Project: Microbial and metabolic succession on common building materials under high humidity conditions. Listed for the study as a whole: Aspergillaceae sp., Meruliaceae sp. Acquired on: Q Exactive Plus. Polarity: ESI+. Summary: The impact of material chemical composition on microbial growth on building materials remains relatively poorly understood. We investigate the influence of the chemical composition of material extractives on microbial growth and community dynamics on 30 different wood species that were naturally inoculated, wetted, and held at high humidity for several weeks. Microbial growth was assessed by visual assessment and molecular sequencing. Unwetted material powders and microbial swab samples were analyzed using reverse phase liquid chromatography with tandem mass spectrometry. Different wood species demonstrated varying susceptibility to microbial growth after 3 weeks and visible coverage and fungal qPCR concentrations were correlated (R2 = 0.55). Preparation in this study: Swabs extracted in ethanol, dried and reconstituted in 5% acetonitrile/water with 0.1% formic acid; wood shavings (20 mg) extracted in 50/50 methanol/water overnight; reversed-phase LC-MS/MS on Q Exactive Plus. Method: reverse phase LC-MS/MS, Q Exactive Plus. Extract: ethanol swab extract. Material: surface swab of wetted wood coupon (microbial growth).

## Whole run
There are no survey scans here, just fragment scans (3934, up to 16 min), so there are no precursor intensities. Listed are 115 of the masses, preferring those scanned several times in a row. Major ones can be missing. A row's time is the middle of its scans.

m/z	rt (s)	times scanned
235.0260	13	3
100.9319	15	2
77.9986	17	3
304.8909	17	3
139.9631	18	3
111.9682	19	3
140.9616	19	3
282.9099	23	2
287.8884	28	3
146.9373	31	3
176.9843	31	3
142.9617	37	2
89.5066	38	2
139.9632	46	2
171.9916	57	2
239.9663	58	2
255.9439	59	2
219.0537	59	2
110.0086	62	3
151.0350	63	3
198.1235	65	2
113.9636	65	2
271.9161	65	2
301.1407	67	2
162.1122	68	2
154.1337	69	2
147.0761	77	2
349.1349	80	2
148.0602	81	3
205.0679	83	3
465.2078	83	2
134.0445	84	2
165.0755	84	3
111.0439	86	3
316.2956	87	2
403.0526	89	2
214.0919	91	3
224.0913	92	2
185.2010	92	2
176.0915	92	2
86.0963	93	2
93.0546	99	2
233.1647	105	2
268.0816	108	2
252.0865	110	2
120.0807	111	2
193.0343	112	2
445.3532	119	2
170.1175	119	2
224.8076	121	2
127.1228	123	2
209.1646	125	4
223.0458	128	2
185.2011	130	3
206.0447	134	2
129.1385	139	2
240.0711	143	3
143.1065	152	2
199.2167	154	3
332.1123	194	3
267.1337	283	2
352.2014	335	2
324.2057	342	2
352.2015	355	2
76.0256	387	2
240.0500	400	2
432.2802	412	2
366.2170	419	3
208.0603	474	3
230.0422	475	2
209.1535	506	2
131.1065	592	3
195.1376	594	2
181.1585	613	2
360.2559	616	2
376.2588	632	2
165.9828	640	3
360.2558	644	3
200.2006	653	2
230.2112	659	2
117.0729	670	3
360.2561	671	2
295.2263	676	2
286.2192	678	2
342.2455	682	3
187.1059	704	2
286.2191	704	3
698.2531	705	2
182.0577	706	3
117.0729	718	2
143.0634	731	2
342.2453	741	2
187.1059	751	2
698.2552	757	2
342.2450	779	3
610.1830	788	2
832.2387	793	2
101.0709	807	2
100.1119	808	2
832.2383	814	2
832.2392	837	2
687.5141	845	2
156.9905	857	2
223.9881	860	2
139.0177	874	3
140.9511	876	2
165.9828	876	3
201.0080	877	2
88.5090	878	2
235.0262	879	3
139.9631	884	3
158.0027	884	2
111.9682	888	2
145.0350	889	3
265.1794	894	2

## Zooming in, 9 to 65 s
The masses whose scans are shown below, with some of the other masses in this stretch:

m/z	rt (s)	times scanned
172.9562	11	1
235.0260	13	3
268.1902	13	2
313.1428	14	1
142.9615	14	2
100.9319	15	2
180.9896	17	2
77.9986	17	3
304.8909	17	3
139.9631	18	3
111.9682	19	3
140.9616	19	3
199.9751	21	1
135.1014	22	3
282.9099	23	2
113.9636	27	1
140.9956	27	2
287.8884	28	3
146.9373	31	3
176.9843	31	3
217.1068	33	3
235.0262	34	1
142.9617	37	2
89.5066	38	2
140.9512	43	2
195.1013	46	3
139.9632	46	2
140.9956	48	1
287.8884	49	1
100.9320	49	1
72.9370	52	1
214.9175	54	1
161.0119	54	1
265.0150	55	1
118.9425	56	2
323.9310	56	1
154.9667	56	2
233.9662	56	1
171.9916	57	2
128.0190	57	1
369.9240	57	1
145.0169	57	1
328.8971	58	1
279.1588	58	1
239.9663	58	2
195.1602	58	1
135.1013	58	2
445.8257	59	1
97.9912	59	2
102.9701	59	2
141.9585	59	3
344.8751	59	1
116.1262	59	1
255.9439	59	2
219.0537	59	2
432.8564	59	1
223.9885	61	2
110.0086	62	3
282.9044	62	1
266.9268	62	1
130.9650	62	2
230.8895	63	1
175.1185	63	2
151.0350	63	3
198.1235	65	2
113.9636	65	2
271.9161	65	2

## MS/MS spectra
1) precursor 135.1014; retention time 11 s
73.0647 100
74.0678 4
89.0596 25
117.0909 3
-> Fragment formulas: 89.0596 C4H9O2+, 73.0647 C4H9O+. The ion is C6H15O3+. (p = 1.00) Likely class: Organooxygen compounds.

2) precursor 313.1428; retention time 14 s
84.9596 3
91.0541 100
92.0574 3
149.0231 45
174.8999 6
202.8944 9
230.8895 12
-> Fragment formulas: 149.0231 C8H5O3+, 91.0541 C7H7+. Benzyl butyl phthalate, CCCCOC(=O)c1ccccc1C(=O)OCc1ccccc1 or a close isomer (C19H20O4, [M+H]+). (p = 0.97). Likely class: Benzene and substituted derivatives.
Structure candidates for C19H20O4 [M+H]+, most likely first: Benzyl butyl phthalate, CCCCOC(=O)c1ccccc1C(=O)OCc1ccccc1: 0.47 | other: 0.53

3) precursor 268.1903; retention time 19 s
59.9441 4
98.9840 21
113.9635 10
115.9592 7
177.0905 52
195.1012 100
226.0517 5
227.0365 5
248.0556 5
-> The ion is C15H26NO3+. (p = 0.99)

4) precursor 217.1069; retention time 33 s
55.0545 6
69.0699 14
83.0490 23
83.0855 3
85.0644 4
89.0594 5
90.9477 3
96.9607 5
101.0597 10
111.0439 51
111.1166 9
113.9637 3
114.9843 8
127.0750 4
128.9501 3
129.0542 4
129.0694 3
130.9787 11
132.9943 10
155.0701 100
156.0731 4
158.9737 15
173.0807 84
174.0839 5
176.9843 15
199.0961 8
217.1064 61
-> Assigned product ions: 173.0807 C8H13O4+, 155.0701 C8H11O3+, 111.0439 C6H7O2+. The ion is C10H17O5+. (p = 0.99)

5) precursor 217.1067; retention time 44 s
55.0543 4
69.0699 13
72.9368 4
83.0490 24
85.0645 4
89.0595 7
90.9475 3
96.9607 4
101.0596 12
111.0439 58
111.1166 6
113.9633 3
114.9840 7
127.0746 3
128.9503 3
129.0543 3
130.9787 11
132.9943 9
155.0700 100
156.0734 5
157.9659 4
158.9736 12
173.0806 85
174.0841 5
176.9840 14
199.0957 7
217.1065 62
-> The ion is C10H17O5+. (p = 0.99)

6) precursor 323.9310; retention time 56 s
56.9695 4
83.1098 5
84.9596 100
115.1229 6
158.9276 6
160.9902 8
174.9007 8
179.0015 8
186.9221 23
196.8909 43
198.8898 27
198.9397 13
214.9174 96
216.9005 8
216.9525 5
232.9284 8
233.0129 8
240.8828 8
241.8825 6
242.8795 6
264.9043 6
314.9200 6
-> Reads as inorganic or metal-containing ion. (p = 0.80)

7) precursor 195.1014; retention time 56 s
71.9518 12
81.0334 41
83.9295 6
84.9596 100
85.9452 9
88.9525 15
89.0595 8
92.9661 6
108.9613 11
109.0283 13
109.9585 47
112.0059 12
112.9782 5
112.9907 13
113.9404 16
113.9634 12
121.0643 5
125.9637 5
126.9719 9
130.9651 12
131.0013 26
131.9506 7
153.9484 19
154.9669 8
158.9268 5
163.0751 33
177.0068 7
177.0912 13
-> Neutral losses: H2O to 177.0912, CH4O to 163.0751. Likely formula C11H14O3 ([M+H]+, ion C11H15O3+). Some main peaks are unassigned, so the spectrum may be mixed.

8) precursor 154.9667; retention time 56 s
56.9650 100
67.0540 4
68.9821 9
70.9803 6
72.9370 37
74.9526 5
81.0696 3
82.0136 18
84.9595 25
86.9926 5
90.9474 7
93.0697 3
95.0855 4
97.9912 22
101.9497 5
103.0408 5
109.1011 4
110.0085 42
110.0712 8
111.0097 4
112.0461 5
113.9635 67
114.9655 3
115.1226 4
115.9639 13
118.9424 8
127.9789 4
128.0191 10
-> Reads as inorganic or metal-containing ion. (p = 0.80)

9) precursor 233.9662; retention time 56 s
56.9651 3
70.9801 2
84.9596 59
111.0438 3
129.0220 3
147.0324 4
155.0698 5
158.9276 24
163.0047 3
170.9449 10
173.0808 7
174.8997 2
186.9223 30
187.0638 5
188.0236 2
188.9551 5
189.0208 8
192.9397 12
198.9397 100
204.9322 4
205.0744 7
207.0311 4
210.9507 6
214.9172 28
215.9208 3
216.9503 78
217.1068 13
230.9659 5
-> Reads as inorganic or metal-containing ion. (p = 0.80)

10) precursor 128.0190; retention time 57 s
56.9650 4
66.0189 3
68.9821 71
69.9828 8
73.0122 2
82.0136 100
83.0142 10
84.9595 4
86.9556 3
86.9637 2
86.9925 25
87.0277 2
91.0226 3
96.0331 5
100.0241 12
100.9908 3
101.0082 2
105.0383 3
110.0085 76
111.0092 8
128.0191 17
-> Probably not a sample metabolite as such: magnesium adduct ion, MgC3H6NO3+. (p = 0.56)

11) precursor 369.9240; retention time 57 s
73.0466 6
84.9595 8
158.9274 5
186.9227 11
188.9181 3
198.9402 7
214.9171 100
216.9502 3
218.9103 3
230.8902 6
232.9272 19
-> Reads as inorganic or metal-containing ion. (p = 0.80)

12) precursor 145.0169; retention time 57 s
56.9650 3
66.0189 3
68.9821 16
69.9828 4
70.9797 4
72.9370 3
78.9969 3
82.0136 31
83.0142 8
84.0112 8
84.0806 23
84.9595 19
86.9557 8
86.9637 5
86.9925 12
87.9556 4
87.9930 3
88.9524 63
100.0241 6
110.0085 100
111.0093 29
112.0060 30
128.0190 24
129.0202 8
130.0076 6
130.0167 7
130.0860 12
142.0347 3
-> No confident match or formula.

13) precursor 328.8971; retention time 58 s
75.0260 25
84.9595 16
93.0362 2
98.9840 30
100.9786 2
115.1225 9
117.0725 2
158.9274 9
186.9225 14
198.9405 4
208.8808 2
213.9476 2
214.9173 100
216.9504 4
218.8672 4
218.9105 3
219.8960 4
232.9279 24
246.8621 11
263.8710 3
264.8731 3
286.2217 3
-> Reads as inorganic or metal-containing ion. (p = 0.80)

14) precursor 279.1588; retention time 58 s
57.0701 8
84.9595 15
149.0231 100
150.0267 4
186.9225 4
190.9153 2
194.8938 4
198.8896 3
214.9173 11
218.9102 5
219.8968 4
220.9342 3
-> Likely formula C16H22O4 ([M+H]+, ion C16H23O4+). (p = 0.88).
Structure candidates for C16H22O4 [M+H]+, most likely first: Dibutyl phthalate, CCCCOC(=O)c1ccccc1C(=O)OCCCC: 0.39 | Diisobutyl phthalate, CC(C)COC(=O)c1ccccc1C(=O)OCC(C)C: 0.10 | MEHP, CCCCC(CC)COC(=O)c1ccccc1C(=O)O: 0.05 | Octyl hydrogen phthalate, CCCCCCCCOC(=O)c1ccccc1C(=O)O: 0.04 | other: 0.42

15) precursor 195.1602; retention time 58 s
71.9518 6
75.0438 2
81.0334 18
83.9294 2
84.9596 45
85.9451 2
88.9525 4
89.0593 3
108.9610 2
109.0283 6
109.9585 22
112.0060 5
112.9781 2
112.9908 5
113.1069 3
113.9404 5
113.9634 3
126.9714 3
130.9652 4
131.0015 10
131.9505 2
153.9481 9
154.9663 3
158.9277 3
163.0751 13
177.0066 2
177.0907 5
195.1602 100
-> Ion formula probably C10H19N4+. Another ion of the same compound would help confirm this.

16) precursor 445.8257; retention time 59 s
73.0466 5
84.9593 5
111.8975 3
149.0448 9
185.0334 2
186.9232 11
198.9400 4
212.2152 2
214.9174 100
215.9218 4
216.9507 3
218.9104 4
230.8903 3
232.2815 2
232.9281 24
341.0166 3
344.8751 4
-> Reads as inorganic or metal-containing ion. (p = 0.80)

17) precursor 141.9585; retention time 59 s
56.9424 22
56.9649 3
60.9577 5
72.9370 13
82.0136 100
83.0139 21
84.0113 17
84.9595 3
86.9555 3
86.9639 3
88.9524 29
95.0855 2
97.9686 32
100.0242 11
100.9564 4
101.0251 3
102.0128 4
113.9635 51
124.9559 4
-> Probably not a sample metabolite as such: iron adduct ion, FeC3H4NO2+. A better scan would help confirm this. (p = 0.89)

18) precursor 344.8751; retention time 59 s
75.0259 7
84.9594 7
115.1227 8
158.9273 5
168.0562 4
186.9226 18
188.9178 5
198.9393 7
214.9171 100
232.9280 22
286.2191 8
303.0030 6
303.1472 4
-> Reads as inorganic or metal-containing ion. (p = 0.80)

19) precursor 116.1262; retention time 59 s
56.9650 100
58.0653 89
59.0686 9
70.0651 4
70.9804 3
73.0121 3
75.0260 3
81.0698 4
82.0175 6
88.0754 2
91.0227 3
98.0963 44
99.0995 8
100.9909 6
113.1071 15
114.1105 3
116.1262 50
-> Likely formula C6H14N2 ([M+H]+, ion C6H15N2+). The selected precursor is its M+1 isotope peak. (p = 0.74)

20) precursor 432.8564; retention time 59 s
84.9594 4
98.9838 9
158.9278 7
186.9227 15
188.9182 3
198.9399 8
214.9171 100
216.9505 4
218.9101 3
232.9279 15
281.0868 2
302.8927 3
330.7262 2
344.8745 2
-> Reads as inorganic or metal-containing ion. (p = 0.65)

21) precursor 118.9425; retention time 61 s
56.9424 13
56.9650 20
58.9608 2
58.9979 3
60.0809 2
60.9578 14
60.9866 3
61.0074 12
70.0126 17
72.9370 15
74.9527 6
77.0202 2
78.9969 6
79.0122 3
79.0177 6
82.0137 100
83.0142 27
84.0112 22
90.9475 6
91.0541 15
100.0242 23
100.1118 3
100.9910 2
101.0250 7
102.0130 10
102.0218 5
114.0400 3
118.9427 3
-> Neutral losses: CH2O2 to 72.9370.

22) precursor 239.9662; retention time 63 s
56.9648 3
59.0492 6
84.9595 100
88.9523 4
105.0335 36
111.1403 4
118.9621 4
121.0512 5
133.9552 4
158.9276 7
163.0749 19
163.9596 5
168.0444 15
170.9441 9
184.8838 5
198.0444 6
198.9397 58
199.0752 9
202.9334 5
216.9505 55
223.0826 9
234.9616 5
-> Reads as inorganic or metal-containing ion. (p = 0.80)

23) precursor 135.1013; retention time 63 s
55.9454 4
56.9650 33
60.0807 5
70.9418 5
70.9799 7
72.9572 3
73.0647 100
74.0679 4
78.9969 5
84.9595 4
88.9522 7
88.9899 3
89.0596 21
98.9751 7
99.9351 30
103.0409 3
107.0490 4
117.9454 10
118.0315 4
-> Neutral losses: C2H6O to 89.0596. Likely 2-(2-Ethoxyethoxy)ethanol, CCOCCOCCO (C6H14O3, [M+H]+). (p = 0.76). Likely class: Organooxygen compounds.
Structure candidates for C6H14O3 [M+H]+, most likely first: 2-(2-Ethoxyethoxy)ethanol, CCOCCOCCO: 0.76 | other: 0.24

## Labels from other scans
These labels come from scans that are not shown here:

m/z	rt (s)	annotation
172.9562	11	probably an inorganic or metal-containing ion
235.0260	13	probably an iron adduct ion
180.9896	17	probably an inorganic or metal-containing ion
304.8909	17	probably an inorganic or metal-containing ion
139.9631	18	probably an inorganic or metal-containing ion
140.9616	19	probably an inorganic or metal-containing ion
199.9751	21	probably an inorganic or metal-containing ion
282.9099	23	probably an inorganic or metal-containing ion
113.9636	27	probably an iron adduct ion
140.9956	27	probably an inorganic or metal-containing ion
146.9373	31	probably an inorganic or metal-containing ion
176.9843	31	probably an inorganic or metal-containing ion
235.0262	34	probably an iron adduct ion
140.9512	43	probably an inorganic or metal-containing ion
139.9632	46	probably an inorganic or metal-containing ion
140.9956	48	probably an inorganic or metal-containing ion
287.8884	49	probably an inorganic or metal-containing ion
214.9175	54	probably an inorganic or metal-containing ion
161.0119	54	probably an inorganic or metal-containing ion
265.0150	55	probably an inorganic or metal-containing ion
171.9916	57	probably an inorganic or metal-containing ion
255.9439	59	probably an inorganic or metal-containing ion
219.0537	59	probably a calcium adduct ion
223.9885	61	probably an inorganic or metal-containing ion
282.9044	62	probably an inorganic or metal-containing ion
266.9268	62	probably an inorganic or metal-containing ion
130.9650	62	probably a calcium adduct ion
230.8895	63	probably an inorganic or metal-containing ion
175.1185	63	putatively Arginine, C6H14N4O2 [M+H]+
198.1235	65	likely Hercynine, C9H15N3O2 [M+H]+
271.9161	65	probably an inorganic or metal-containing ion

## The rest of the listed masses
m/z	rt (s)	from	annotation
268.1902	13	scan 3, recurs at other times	C15H26NO3+ (perhaps background, or a peak's tail)
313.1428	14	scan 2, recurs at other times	Benzyl butyl phthalate or an isomer, C19H20O4 [M+H]+, usually a lab contaminant (perhaps background, or a peak's tail)
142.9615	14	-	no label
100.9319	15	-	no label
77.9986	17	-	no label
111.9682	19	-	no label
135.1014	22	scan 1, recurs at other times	C6H15O3+ (perhaps background, or a peak's tail)
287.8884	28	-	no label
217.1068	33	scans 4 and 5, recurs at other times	C10H17O5+ (perhaps background, or a peak's tail)
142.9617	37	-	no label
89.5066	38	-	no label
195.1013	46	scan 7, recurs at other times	probably C11H14O3 [M+H]+ (the spectrum may be mixed) (perhaps background, or a peak's tail)
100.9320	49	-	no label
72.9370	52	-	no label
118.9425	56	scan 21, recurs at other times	no label (perhaps background, or a peak's tail)
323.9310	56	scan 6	probably an inorganic or metal-containing ion
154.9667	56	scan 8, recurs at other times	probably an inorganic or metal-containing ion (perhaps background, or a peak's tail)
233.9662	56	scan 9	probably an inorganic or metal-containing ion
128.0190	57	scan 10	probably a magnesium adduct ion
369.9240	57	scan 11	probably an inorganic or metal-containing ion
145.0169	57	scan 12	no label
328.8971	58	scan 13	probably an inorganic or metal-containing ion
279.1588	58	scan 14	probably C16H22O4 [M+H]+
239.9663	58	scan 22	probably an inorganic or metal-containing ion
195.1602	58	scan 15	tentatively C10H19N4+
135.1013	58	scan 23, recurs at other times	likely 2-(2-Ethoxyethoxy)ethanol, C6H14O3 [M+H]+, usually a lab contaminant (perhaps background, or a peak's tail)
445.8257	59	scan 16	probably an inorganic or metal-containing ion
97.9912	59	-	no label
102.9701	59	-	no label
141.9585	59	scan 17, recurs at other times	probably an iron adduct ion (perhaps background, or a peak's tail)
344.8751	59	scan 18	probably an inorganic or metal-containing ion
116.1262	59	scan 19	perhaps an isotope peak of C6H15N2+
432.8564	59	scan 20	probably an inorganic or metal-containing ion
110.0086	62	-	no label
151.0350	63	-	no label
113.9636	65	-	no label